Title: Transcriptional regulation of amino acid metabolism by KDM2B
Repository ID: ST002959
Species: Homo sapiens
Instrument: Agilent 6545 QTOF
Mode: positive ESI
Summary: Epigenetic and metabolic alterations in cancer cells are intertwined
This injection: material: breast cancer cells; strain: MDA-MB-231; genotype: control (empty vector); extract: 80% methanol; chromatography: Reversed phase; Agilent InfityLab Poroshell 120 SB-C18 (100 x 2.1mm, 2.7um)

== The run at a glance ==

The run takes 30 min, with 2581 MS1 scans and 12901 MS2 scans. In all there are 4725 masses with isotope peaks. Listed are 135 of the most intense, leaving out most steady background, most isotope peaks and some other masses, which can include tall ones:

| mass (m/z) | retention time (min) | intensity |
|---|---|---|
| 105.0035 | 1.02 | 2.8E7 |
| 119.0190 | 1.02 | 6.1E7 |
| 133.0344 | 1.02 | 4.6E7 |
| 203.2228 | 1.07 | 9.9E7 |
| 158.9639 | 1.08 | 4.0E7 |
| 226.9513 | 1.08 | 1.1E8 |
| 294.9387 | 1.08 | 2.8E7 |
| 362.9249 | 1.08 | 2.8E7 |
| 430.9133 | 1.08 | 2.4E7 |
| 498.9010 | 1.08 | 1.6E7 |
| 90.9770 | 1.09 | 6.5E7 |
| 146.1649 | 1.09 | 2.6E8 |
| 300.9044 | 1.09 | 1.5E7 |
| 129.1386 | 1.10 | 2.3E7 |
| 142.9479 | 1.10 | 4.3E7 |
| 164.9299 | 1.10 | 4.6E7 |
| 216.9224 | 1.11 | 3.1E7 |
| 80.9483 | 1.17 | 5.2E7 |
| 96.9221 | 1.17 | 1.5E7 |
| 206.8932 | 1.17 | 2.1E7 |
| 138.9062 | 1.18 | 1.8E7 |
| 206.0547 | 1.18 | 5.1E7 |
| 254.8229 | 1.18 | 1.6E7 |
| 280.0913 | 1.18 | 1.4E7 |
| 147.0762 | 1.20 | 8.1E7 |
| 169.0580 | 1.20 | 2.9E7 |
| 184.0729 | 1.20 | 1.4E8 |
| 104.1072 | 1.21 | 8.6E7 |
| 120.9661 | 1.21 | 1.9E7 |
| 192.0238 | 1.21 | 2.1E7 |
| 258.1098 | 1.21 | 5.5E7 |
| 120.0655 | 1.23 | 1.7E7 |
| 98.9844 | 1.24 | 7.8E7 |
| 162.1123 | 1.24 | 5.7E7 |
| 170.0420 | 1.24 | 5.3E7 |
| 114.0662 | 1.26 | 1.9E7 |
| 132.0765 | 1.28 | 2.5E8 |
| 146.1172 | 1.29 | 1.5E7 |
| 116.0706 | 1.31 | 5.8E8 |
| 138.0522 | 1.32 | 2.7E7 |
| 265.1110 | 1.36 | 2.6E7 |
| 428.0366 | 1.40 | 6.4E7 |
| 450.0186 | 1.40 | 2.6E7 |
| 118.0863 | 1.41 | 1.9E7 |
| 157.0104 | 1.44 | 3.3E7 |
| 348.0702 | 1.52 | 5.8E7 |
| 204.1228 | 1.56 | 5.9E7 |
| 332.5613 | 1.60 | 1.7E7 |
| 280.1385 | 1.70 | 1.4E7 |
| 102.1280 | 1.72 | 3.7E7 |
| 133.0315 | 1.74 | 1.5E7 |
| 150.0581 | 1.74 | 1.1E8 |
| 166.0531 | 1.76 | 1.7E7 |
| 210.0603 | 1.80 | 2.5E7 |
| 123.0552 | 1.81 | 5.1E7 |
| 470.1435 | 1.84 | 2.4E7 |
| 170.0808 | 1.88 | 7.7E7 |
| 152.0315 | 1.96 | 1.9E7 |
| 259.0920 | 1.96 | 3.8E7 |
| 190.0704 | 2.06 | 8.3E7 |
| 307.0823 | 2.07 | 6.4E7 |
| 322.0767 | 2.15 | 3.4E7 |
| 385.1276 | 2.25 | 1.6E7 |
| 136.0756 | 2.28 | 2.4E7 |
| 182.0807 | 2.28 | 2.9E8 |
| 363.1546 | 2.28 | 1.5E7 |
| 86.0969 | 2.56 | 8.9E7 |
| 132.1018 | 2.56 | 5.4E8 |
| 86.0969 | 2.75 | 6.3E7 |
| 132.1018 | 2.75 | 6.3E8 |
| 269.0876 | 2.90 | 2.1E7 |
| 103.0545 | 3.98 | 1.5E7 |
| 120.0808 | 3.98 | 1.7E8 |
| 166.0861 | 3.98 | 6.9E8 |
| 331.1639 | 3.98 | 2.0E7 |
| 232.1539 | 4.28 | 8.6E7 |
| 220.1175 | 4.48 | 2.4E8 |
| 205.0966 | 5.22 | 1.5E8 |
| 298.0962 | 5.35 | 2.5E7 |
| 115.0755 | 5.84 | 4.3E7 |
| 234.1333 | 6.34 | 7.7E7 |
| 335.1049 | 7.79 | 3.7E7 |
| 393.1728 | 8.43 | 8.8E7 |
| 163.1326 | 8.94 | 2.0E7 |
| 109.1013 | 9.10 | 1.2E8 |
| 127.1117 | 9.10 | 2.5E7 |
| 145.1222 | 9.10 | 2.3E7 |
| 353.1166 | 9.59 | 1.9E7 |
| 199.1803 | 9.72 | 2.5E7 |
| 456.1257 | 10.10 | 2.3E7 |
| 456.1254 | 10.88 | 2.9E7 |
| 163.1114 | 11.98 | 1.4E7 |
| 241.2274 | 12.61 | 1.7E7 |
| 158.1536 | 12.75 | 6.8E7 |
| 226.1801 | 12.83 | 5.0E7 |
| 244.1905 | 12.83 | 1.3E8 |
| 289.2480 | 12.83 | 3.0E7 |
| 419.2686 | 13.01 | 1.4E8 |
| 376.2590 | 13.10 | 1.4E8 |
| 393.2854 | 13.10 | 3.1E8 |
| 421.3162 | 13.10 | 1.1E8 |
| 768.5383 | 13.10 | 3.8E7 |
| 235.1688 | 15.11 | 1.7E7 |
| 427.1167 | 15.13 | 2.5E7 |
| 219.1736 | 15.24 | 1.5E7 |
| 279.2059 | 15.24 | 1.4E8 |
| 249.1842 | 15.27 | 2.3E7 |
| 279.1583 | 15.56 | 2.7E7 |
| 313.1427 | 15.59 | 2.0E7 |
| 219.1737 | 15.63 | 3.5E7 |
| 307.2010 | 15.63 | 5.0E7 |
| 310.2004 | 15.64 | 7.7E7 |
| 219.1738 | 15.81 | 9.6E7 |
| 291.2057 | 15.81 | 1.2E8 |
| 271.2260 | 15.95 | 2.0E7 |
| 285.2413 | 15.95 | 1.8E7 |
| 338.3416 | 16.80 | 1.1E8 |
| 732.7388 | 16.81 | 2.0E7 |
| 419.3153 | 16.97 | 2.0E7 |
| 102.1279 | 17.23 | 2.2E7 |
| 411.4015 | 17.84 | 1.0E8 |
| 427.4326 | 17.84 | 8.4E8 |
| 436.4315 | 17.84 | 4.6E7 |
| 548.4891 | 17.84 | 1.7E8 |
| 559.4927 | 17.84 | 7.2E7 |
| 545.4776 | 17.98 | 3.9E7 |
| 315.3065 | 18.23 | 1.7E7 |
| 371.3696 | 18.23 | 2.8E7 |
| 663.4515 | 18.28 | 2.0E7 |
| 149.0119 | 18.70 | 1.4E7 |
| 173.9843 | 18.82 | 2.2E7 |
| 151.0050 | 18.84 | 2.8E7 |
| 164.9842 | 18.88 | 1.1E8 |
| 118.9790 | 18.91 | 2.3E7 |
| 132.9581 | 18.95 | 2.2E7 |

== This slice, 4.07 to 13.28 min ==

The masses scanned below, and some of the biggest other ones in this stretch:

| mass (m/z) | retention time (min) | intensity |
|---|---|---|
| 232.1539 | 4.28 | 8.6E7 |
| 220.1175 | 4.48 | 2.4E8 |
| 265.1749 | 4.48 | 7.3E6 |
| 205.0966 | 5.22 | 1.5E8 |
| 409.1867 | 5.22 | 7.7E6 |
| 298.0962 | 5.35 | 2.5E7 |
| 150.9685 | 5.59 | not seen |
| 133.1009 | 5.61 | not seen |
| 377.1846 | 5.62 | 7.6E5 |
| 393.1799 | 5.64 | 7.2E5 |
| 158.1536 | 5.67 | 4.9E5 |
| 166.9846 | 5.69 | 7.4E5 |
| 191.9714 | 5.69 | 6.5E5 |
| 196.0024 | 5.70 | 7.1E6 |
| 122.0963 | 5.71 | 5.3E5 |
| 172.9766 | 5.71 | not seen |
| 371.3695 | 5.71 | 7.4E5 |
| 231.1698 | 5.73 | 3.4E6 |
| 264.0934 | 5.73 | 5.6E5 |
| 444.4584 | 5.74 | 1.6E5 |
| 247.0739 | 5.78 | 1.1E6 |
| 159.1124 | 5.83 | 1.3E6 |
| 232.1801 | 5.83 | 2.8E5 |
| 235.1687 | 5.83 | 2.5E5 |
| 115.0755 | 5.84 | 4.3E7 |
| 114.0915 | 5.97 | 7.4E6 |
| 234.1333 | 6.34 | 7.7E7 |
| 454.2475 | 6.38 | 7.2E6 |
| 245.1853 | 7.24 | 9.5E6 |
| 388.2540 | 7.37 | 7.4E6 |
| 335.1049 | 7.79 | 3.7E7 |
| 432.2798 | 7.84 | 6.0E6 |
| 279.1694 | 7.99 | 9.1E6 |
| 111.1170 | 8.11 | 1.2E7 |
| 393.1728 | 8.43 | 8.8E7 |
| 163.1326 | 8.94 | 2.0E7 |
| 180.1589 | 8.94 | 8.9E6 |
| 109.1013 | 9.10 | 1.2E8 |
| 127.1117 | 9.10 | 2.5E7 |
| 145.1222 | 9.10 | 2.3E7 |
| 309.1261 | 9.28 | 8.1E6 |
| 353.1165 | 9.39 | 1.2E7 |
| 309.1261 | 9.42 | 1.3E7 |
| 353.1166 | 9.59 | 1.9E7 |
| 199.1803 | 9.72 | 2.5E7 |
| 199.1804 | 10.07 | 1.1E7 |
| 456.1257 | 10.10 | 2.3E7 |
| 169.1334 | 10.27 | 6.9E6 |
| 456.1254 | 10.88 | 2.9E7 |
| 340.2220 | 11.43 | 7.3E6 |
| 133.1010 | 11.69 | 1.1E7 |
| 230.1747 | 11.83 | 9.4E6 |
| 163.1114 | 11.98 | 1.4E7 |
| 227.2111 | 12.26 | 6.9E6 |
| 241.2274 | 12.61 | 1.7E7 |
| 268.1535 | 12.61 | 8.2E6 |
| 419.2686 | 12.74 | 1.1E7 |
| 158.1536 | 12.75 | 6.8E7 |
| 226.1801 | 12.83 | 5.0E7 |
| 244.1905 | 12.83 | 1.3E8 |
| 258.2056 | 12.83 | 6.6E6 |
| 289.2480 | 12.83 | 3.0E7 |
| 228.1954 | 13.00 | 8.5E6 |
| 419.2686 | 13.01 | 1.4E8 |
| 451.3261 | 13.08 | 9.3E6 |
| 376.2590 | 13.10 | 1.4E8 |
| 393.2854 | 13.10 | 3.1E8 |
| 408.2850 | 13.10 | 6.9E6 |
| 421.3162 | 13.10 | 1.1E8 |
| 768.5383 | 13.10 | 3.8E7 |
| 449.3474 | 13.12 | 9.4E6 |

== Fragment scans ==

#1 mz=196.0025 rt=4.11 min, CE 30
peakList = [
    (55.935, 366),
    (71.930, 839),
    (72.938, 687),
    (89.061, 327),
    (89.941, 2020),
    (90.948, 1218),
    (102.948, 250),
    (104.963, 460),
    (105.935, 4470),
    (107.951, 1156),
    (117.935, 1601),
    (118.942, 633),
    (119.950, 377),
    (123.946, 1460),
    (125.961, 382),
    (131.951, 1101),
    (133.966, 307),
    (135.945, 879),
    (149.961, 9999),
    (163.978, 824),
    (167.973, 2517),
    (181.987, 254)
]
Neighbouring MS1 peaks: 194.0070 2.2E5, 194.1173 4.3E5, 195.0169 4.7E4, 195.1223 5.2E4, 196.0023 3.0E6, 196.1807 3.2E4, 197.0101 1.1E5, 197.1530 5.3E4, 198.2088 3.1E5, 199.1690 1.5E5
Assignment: Likely inorganic or metal-containing ion. (p = 0.80)

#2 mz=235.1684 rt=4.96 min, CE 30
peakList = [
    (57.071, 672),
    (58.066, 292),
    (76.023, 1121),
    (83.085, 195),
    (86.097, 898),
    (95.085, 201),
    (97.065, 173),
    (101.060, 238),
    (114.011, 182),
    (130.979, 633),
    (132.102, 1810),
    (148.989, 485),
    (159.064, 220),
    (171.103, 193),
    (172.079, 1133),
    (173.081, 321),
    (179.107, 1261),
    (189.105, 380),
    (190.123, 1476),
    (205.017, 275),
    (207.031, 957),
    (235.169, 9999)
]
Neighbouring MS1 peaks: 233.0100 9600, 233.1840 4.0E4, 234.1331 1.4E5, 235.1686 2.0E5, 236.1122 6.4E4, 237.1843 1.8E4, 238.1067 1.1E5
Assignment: Losses from the precursor: C4H8 to 179.107. Low-mass fragments fit 101.060 C5H9O2+, 97.065 C6H9O+, 95.085 C7H11+, 86.097 C5H12N+, 83.085 C6H11+, 58.066 C3H8N+, 57.071 C4H9+. Commonly read as 86.097 (leucine or isoleucine immonium), though other structures fit.

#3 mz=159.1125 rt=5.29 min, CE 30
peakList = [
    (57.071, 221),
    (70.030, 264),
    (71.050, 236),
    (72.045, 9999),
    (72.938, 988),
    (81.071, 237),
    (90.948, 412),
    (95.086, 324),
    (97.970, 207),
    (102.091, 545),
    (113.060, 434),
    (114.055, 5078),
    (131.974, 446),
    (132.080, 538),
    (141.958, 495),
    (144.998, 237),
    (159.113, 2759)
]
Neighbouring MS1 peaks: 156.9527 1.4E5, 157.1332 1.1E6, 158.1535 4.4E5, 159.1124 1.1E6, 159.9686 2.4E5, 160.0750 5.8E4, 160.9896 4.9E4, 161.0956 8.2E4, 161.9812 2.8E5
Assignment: Ion formula C7H15N2O2+; adduct and structure open. Possibly formed in the source. (p = 0.99).
Annotated peaks:
  72.045: C3H6NO+ (C4H9NO lost)
  102.091: C5H12NO+ (C2H3NO lost)
  113.060: C6H9O2+ (CH6N2 lost)
  114.055: C5H8NO2+ (C2H7N lost)
  159.113: C7H15N2O2+ precursor

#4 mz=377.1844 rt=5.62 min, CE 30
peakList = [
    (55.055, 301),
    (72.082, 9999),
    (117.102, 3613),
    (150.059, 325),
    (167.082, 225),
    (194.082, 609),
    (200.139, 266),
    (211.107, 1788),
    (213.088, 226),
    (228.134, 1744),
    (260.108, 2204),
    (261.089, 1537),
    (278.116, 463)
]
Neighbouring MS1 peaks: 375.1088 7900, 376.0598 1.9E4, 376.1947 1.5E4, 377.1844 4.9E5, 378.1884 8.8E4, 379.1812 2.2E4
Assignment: Tentatively Val-Gln-Met, CSCCC(NC(=O)C(CCC(N)=O)NC(=O)C(N)C(C)C)C(=O)O or a related isomer (C15H28N4O5S, [M+H]+). (p = 0.53). Likely class: Polypeptides.
Annotated peaks:
  72.082: C4H10N+
  117.102: C5H13N2O+
  194.082: C10H12NO3+
  228.134: C10H18N3O3+
  260.108: C10H18N3O3S+

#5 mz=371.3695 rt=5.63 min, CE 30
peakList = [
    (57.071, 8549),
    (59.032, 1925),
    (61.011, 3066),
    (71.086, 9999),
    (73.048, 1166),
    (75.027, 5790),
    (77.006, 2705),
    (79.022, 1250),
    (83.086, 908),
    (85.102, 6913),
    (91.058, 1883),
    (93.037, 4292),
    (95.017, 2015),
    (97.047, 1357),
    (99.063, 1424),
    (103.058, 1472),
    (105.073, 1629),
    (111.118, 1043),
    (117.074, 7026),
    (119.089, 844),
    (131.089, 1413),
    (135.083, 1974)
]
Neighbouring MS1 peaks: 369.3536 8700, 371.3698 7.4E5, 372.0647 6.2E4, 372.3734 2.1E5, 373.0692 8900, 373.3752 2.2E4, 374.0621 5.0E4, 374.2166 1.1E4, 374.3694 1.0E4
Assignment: Low-mass fragments fit 111.118 C8H15+, 85.102 C6H13+, 83.086 C6H11+, 71.086 C5H11+.

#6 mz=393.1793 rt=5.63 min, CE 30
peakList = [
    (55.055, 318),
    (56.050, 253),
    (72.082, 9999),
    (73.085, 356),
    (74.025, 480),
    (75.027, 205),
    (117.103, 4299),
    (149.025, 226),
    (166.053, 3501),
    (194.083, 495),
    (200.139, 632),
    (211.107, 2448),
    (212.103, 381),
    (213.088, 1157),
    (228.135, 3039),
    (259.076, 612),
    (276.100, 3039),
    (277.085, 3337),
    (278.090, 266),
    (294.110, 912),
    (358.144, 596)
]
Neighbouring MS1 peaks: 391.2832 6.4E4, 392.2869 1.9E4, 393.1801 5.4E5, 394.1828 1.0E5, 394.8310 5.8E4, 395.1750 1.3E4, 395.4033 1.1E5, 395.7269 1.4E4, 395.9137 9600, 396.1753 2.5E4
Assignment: C15H29N4O6S+; most likely C15H28N4O6S as [M+H]+. No structure assigned. (p = 0.99). Likely class: Polypeptides.
Structure candidates for C15H28N4O6S [M+H]+, most likely first:
  CC(C)C(N)C(=O)NC(CCC(N)=O)C(=O)NC(CCS(C)=O)C(=O)O (in silico), p=0.22
  none of these, p=0.78
Annotated peaks:
  72.082: C4H10N+
  74.025: C2H4NO2+
  117.103: C5H13N2O+
  194.083: C10H12NO3+
  200.139: C9H18N3O2+
  213.088: C9H13N2O4+
  228.135: C10H18N3O3+
  259.076: C10H15N2O4S+
  277.085: C10H17N2O5S+
  358.144: C15H24N3O5S+ (H2O + NH3 lost)

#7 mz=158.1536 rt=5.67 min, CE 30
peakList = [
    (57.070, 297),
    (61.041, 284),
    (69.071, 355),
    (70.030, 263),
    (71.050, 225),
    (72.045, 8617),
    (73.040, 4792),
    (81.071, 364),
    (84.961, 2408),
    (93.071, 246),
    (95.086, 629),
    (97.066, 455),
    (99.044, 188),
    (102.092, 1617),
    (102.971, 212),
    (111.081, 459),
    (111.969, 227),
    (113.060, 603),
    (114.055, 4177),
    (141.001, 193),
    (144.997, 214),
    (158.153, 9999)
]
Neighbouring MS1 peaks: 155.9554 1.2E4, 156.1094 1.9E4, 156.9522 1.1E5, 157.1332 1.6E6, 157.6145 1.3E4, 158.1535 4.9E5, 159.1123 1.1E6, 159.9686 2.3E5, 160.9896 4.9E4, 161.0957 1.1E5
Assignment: C9H20NO+; most likely C9H19NO as [M+H]+. No structure assigned.

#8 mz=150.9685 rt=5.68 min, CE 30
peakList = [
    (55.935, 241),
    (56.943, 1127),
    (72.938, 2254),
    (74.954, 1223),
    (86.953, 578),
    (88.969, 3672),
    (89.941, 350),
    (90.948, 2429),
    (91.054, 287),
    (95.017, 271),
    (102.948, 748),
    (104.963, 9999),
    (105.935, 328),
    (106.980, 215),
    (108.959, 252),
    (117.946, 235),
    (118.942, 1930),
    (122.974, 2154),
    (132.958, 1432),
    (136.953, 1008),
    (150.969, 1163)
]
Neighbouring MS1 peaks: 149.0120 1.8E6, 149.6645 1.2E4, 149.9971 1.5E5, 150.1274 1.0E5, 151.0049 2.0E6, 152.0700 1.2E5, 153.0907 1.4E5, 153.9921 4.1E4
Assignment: Likely inorganic or metal-containing ion. (p = 0.80)

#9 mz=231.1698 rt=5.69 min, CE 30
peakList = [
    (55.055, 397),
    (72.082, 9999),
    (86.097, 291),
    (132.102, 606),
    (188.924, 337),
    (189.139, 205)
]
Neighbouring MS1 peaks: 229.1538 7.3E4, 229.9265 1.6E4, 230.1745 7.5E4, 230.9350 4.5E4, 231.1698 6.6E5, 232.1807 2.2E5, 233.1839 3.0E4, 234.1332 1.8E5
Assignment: C11H23N2O3+; most likely C11H22N2O3 as [M+H]+. No structure assigned. (p = 0.99). Likely class: Carboxylic acids and derivatives.
Structure candidates for C11H22N2O3 [M+H]+, most likely first:
  Valylleucine, CC(C)CC(NC(=O)C(N)C(C)C)C(=O)O, p=0.08
  ValylIsoleucine, CCC(C)C(NC(=O)C(N)C(C)C)C(=O)O, p=0.05
  none of these, p=0.87
Annotated peaks:
  72.082: C4H10N+
  132.102: C6H14NO2+ (C5H9NO lost)

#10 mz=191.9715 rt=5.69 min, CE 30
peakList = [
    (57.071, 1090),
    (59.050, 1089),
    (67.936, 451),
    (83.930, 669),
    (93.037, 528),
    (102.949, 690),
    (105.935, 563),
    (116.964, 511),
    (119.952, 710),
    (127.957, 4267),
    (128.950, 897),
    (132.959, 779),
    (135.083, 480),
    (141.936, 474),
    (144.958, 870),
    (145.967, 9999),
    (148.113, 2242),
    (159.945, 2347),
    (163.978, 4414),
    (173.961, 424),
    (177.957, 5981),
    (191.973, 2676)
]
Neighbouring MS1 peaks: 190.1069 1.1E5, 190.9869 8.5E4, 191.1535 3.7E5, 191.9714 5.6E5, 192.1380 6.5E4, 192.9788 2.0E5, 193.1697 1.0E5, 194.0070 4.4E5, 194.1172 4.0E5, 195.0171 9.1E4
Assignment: Likely inorganic or metal-containing ion. (p = 0.80)

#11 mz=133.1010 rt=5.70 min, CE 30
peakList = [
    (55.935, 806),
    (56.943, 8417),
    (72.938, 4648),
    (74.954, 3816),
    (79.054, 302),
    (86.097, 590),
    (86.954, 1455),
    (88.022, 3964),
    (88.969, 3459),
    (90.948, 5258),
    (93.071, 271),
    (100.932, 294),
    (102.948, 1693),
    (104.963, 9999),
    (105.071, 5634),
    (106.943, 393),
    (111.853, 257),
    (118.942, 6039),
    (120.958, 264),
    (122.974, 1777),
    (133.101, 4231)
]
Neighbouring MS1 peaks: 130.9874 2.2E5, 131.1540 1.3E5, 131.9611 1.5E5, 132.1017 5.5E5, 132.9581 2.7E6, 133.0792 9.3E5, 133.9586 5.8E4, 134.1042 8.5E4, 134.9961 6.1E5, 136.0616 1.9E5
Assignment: Likely inorganic or metal-containing ion. (p = 0.80)

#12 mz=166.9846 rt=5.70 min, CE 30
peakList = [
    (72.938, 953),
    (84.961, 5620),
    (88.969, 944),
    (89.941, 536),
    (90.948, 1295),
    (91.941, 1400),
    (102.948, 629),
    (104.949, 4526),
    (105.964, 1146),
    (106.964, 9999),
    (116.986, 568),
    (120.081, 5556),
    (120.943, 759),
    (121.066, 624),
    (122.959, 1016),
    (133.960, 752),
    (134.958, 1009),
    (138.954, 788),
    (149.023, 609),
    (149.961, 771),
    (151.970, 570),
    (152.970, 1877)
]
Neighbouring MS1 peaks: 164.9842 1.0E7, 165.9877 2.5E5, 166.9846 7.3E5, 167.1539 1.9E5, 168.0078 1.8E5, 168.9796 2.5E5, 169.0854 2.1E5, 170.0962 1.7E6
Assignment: Likely inorganic or metal-containing ion. (p = 0.80)

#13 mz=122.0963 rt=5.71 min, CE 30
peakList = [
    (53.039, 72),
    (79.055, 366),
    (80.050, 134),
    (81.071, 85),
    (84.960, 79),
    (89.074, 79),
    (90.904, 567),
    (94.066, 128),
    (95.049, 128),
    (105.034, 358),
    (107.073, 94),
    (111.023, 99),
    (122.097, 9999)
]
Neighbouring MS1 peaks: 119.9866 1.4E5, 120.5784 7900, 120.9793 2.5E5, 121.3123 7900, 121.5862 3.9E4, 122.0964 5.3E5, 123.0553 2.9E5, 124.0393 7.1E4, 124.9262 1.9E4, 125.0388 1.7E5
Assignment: Ion formula C8H12N+; adduct and structure open.

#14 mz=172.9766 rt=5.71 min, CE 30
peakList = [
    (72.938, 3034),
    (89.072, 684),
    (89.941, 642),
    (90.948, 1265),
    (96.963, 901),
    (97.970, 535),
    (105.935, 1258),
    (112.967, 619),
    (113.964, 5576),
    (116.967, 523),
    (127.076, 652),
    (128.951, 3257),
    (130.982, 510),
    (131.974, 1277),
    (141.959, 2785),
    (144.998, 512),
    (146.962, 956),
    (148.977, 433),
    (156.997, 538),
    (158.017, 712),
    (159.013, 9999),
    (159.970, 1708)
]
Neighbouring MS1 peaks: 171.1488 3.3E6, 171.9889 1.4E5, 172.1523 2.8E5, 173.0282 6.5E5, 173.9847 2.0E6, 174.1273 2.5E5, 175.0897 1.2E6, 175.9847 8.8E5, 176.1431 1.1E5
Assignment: Likely inorganic or metal-containing ion. (p = 0.80)

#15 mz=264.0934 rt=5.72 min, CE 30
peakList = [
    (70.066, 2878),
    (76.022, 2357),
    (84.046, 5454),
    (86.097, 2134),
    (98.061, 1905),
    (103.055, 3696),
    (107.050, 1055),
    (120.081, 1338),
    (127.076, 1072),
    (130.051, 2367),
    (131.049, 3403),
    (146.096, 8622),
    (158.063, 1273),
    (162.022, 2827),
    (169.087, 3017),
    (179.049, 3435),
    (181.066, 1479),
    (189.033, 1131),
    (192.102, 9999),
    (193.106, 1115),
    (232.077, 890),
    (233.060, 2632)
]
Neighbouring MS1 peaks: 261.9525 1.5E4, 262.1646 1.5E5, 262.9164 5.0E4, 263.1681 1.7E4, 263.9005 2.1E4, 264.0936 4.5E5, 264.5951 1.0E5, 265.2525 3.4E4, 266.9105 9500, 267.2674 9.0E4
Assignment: Unknown.

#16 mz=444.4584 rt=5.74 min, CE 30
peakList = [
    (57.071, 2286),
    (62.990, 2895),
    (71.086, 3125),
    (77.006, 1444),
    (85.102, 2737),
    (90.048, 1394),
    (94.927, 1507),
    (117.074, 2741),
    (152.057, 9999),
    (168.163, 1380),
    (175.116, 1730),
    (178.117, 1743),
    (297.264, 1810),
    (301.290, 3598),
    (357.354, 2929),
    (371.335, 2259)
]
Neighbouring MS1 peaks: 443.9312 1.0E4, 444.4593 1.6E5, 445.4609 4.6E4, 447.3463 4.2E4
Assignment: Low-mass fragments fit 85.102 C6H13+, 71.086 C5H11+.

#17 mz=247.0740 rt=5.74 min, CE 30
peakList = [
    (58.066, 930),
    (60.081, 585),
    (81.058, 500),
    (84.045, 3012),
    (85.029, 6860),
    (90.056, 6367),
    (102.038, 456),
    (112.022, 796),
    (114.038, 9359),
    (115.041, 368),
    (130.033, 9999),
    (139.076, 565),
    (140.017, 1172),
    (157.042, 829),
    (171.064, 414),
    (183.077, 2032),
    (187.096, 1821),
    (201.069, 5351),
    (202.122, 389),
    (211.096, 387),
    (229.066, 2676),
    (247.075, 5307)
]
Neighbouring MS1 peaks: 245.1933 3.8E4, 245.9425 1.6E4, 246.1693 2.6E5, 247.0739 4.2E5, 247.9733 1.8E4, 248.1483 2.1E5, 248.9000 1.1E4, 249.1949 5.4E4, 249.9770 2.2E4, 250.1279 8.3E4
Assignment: Ion formula C9H15N2O4S+; adduct and structure open. (p = 0.96). Likely class: Carboxylic acids and derivatives.
Annotated peaks:
  58.066: C3H8N+
  60.081: C3H10N+
  84.045: C4H6NO+
  85.029: C4H5O2+
  90.056: C3H8NO2+
  102.038: C4H8NS+
  112.022: C5H6NS+
  114.038: C5H8NS+
  130.033: C5H8NOS+
  139.076: C8H11O2+
  140.017: C6H6NOS+
  183.077: C8H11N2O3+ (CH4OS lost)
  229.066: C9H13N2O3S+ (H2O lost)
  247.075: C9H15N2O4S+ precursor

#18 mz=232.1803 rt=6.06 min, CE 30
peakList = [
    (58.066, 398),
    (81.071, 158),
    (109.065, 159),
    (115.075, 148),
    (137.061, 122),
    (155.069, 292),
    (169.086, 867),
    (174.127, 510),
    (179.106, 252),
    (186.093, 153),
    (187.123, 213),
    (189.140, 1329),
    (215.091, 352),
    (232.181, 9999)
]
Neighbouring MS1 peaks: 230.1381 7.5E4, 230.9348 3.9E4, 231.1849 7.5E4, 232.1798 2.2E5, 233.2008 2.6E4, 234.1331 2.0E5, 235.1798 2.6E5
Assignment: Losses from the precursor: C2H7N to 187.123. Low-mass fragments fit 81.071 C6H9+, 58.066 C3H8N+.

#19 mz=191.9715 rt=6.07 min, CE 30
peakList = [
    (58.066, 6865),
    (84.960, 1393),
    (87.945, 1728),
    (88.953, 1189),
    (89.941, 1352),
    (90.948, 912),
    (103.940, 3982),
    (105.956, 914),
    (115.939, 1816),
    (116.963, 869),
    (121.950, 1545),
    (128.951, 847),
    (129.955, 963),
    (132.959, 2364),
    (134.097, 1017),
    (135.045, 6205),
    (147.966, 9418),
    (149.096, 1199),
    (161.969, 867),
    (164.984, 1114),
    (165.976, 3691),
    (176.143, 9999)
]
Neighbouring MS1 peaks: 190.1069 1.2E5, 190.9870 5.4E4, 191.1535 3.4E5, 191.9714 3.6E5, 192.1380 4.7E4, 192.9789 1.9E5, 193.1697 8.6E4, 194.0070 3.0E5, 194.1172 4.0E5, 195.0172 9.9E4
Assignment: Likely inorganic or metal-containing ion. (p = 0.80)

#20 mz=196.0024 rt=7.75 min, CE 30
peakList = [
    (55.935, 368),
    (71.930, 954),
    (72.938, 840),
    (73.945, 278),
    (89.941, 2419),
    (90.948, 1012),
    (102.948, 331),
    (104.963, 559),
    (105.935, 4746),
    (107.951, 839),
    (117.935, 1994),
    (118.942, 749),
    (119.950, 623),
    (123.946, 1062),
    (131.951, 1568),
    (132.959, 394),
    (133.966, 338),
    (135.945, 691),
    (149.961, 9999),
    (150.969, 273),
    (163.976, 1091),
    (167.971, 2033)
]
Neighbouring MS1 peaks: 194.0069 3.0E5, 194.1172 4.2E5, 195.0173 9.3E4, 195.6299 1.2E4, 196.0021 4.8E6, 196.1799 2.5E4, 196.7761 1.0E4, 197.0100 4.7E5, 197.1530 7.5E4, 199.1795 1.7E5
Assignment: Likely inorganic or metal-containing ion. (p = 0.80)

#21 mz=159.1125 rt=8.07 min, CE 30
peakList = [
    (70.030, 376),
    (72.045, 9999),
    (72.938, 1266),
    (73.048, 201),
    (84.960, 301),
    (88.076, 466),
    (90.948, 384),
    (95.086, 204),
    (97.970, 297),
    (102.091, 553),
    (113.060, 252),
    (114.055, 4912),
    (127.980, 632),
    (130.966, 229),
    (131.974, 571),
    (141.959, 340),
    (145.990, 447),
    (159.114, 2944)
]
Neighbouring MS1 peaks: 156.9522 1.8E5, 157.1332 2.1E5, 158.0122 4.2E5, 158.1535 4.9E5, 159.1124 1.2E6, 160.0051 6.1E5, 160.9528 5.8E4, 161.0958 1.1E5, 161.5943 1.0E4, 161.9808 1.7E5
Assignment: Tentatively N,N-dimethylmorpholine-4-carboxamide, CN(C)C(=O)N1CCOCC1 (C7H14N2O2, [M+H]+). (p = 0.55).
Structure candidates for C7H14N2O2 [M+H]+, most likely first:
  N,N-dimethylmorpholine-4-carboxamide, CN(C)C(=O)N1CCOCC1, p=0.55
  none of these, p=0.45
Annotated peaks:
  72.045: C3H6NO+ (C4H9NO lost)
  88.076: C4H10NO+ (C3H5NO lost)
  102.091: C5H12NO+ (C2H3NO lost)
  114.055: C5H8NO2+ (C2H7N lost)
  159.114: C7H15N2O2+ precursor

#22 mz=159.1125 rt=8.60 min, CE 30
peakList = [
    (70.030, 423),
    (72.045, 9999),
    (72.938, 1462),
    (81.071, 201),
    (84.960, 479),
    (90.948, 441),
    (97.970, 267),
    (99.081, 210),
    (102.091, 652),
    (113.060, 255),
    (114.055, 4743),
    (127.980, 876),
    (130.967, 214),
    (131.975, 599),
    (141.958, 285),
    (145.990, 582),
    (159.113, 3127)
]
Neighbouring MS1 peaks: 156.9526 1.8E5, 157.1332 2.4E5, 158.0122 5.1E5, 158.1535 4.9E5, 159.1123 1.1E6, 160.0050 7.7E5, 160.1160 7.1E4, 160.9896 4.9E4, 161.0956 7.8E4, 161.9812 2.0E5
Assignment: Tentatively N,N-dimethylmorpholine-4-carboxamide, CN(C)C(=O)N1CCOCC1 (C7H14N2O2, [M+H]+). (p = 0.55).
Structure candidates for C7H14N2O2 [M+H]+, most likely first:
  N,N-dimethylmorpholine-4-carboxamide, CN(C)C(=O)N1CCOCC1, p=0.55
  none of these, p=0.45
Annotated peaks:
  70.030: C3H4NO+ (C4H11NO lost)
  72.045: C3H6NO+ (C4H9NO lost)
  102.091: C5H12NO+ (C2H3NO lost)
  114.055: C5H8NO2+ (C2H7N lost)
  159.113: C7H15N2O2+ precursor

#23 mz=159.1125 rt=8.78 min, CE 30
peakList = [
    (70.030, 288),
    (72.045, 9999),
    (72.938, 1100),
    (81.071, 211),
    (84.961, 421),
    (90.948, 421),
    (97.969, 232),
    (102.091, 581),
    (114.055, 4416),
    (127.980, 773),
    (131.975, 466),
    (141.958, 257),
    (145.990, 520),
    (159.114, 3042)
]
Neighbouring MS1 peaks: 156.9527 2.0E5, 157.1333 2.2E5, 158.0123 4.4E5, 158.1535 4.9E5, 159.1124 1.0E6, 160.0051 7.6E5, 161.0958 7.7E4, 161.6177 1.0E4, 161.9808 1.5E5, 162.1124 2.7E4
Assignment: Tentatively N,N-dimethylmorpholine-4-carboxamide, CN(C)C(=O)N1CCOCC1 (C7H14N2O2, [M+H]+). (p = 0.55).
Structure candidates for C7H14N2O2 [M+H]+, most likely first:
  N,N-dimethylmorpholine-4-carboxamide, CN(C)C(=O)N1CCOCC1, p=0.55
  none of these, p=0.45
Annotated peaks:
  72.045: C3H6NO+ (C4H9NO lost)
  102.091: C5H12NO+ (C2H3NO lost)
  114.055: C5H8NO2+ (C2H7N lost)
  159.114: C7H15N2O2+ precursor

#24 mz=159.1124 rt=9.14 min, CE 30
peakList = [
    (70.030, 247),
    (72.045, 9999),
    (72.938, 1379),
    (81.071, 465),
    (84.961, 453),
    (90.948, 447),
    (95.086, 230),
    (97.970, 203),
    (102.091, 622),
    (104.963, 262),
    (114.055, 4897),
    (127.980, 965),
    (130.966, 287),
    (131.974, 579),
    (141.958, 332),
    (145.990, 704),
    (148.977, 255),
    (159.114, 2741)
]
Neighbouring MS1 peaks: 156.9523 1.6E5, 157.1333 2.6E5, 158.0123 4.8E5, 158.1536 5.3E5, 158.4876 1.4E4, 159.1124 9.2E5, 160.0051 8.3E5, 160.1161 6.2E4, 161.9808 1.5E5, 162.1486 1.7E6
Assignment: Tentatively N,N-dimethylmorpholine-4-carboxamide, CN(C)C(=O)N1CCOCC1 (C7H14N2O2, [M+H]+). (p = 0.55).
Structure candidates for C7H14N2O2 [M+H]+, most likely first:
  N,N-dimethylmorpholine-4-carboxamide, CN(C)C(=O)N1CCOCC1, p=0.55
  none of these, p=0.45
Annotated peaks:
  72.045: C3H6NO+ (C4H9NO lost)
  81.071: C6H9+ (CH6N2O2 lost)
  102.091: C5H12NO+ (C2H3NO lost)
  114.055: C5H8NO2+ (C2H7N lost)
  159.114: C7H15N2O2+ precursor

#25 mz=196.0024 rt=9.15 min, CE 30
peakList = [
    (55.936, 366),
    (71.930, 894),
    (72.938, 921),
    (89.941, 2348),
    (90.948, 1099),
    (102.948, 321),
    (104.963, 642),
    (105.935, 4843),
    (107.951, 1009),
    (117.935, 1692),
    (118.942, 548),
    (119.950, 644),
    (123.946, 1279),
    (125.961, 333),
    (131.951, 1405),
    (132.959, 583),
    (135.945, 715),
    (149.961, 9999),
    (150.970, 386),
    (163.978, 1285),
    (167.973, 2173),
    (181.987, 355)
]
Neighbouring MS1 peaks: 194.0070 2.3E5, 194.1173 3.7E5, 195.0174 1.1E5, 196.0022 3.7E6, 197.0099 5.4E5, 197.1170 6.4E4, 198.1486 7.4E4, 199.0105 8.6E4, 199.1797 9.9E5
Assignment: Likely inorganic or metal-containing ion. (p = 0.80)

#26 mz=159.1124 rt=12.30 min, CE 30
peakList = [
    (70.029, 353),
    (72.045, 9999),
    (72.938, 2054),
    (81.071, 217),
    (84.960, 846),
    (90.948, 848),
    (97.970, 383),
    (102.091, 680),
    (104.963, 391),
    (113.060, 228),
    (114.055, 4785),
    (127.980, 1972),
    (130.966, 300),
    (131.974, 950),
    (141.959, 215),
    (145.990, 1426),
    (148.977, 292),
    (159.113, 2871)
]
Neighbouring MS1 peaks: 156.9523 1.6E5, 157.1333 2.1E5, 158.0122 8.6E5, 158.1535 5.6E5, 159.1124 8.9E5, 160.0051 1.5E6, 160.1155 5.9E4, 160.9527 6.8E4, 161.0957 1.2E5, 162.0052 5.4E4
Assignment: Tentatively N,N-dimethylmorpholine-4-carboxamide, CN(C)C(=O)N1CCOCC1 (C7H14N2O2, [M+H]+). (p = 0.55).
Structure candidates for C7H14N2O2 [M+H]+, most likely first:
  N,N-dimethylmorpholine-4-carboxamide, CN(C)C(=O)N1CCOCC1, p=0.55
  none of these, p=0.45
Annotated peaks:
  72.045: C3H6NO+ (C4H9NO lost)
  102.091: C5H12NO+ (C2H3NO lost)
  114.055: C5H8NO2+ (C2H7N lost)
  159.113: C7H15N2O2+ precursor

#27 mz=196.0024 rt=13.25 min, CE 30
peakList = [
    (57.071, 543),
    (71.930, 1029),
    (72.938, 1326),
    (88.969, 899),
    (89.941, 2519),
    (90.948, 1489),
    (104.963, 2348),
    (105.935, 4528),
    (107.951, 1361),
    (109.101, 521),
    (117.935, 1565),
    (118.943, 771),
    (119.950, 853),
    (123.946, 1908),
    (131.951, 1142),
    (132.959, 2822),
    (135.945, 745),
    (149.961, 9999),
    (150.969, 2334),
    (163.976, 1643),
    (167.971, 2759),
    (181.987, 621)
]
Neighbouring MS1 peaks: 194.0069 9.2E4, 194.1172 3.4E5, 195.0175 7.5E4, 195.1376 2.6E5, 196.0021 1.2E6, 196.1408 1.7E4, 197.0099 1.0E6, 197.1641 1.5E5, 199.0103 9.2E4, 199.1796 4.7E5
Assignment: Likely inorganic or metal-containing ion. (p = 0.80)

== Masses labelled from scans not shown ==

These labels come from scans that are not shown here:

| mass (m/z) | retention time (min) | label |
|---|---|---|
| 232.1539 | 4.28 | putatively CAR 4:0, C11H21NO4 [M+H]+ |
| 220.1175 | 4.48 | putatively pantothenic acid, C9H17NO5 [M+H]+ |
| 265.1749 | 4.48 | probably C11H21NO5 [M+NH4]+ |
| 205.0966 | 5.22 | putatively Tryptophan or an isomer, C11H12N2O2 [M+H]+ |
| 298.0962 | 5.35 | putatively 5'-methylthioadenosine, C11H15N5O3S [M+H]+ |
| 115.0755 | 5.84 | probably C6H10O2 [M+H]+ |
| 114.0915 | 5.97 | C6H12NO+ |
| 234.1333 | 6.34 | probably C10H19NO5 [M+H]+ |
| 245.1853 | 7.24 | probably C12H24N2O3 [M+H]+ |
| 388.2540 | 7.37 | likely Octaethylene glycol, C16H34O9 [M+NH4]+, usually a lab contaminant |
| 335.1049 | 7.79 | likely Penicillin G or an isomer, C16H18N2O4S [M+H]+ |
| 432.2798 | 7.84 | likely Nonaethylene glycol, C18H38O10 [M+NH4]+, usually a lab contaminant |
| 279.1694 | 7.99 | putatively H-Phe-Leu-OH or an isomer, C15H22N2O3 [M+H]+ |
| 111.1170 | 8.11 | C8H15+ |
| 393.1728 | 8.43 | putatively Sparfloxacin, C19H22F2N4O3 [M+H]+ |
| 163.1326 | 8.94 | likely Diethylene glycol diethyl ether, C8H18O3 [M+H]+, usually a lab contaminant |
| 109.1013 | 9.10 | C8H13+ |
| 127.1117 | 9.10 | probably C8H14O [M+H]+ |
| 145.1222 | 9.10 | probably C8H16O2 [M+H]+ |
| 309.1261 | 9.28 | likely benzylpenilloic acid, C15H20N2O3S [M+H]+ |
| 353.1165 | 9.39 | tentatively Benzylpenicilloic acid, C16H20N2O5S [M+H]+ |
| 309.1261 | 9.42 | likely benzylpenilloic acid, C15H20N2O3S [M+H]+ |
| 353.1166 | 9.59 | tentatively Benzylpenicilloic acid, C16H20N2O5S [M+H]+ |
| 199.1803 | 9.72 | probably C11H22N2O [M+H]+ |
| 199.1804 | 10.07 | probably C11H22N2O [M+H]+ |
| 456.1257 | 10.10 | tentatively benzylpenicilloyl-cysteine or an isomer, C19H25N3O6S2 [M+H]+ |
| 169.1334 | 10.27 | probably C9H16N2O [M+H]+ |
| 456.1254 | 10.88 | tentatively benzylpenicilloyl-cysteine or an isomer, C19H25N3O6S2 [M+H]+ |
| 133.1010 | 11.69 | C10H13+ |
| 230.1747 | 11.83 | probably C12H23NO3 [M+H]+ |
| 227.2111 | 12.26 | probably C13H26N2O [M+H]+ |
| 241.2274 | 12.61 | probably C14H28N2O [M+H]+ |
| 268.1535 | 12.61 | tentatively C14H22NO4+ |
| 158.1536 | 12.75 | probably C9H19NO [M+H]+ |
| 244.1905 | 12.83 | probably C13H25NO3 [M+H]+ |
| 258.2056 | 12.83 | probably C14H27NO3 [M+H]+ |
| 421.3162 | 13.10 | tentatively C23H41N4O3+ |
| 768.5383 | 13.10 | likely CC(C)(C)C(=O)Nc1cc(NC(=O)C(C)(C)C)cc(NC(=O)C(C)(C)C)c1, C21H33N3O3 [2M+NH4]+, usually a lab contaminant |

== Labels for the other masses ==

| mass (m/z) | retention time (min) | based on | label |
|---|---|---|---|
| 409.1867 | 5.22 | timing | probably [2M+H]+ of the molecule that gives 205.0966 (putatively Tryptophan or an isomer) |
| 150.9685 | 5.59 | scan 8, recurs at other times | probably an inorganic or metal-containing ion (not in the survey scan, so doubtful) (perhaps background, or a peak's tail) |
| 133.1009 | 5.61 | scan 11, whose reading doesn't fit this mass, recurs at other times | unknown (perhaps background, or a peak's tail) |
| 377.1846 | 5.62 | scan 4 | tentatively Val-Gln-Met or an isomer, C15H28N4O5S [M+H]+ |
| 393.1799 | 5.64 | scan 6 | probably C15H28N4O6S [M+H]+ |
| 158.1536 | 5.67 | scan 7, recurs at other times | probably C9H19NO [M+H]+ (perhaps background, or a peak's tail) |
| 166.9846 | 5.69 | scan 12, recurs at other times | probably an inorganic or metal-containing ion (perhaps background, or a peak's tail) |
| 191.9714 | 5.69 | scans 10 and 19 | probably an inorganic or metal-containing ion |
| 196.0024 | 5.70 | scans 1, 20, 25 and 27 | probably an inorganic or metal-containing ion |
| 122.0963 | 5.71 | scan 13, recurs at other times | probably C8H12N+ (perhaps background, or a peak's tail) |
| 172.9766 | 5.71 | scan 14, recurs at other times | probably an inorganic or metal-containing ion (not in the survey scan, so doubtful) (perhaps background, or a peak's tail) |
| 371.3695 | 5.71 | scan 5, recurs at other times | unknown (perhaps background, or a peak's tail) |
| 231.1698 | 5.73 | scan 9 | probably C11H22N2O3 [M+H]+ |
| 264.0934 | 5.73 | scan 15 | unknown |
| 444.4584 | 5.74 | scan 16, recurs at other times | unknown (perhaps background, or a peak's tail) |
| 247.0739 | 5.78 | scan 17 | C9H15N2O4S+ |
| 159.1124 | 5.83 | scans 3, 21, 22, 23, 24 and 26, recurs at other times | tentatively N,N-dimethylmorpholine-4-carboxamide, C7H14N2O2 [M+H]+ (perhaps background, or a peak's tail) |
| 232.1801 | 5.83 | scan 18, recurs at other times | unknown (perhaps background, or a peak's tail) |
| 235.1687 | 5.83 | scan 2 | unknown |
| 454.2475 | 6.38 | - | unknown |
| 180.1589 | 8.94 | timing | probably [M+NH4]+ of the molecule that gives 163.1326 (likely Diethylene glycol diethyl ether), usually a lab contaminant |
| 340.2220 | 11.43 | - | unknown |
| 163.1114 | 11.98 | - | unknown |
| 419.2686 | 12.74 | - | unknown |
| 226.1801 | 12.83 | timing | probably [M+H-H2O]+ of the molecule that gives 244.1905 (C13H25NO3) |
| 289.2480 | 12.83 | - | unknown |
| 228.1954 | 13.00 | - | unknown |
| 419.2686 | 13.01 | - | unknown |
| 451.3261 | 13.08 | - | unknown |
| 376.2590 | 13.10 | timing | probably [M+H]+ of the molecule that gives 768.5383 (C21H33N3O3), usually a lab contaminant |
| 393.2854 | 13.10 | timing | probably [M+NH4]+ of the molecule that gives 768.5383 (C21H33N3O3), usually a lab contaminant |
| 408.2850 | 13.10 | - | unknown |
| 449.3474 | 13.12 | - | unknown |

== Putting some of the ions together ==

- At 5.22 min, 2 masses probably come from one molecule, putatively Tryptophan or an isomer (C11H12N2O2): 205.0966 [M+H]+ and 409.1867 [2M+H]+.
- At 8.94 min, 2 masses probably come from one molecule, likely Diethylene glycol diethyl ether (C8H18O3), usually a lab contaminant: 163.1326 [M+H]+ and 180.1589 [M+NH4]+.
- At 12.83 min, 2 masses probably come from one molecule, C13H25NO3: 244.1905 [M+H]+ and 226.1801 [M+H-H2O]+.
- At 13.10 min, 3 masses probably come from one molecule, likely CC(C)(C)C(=O)Nc1cc(NC(=O)C(C)(C)C)cc(NC(=O)C(C)(C)C)c1 (C21H33N3O3), usually a lab contaminant: 768.5383 [2M+NH4]+, 376.2590 [M+H]+ and 393.2854 [M+NH4]+.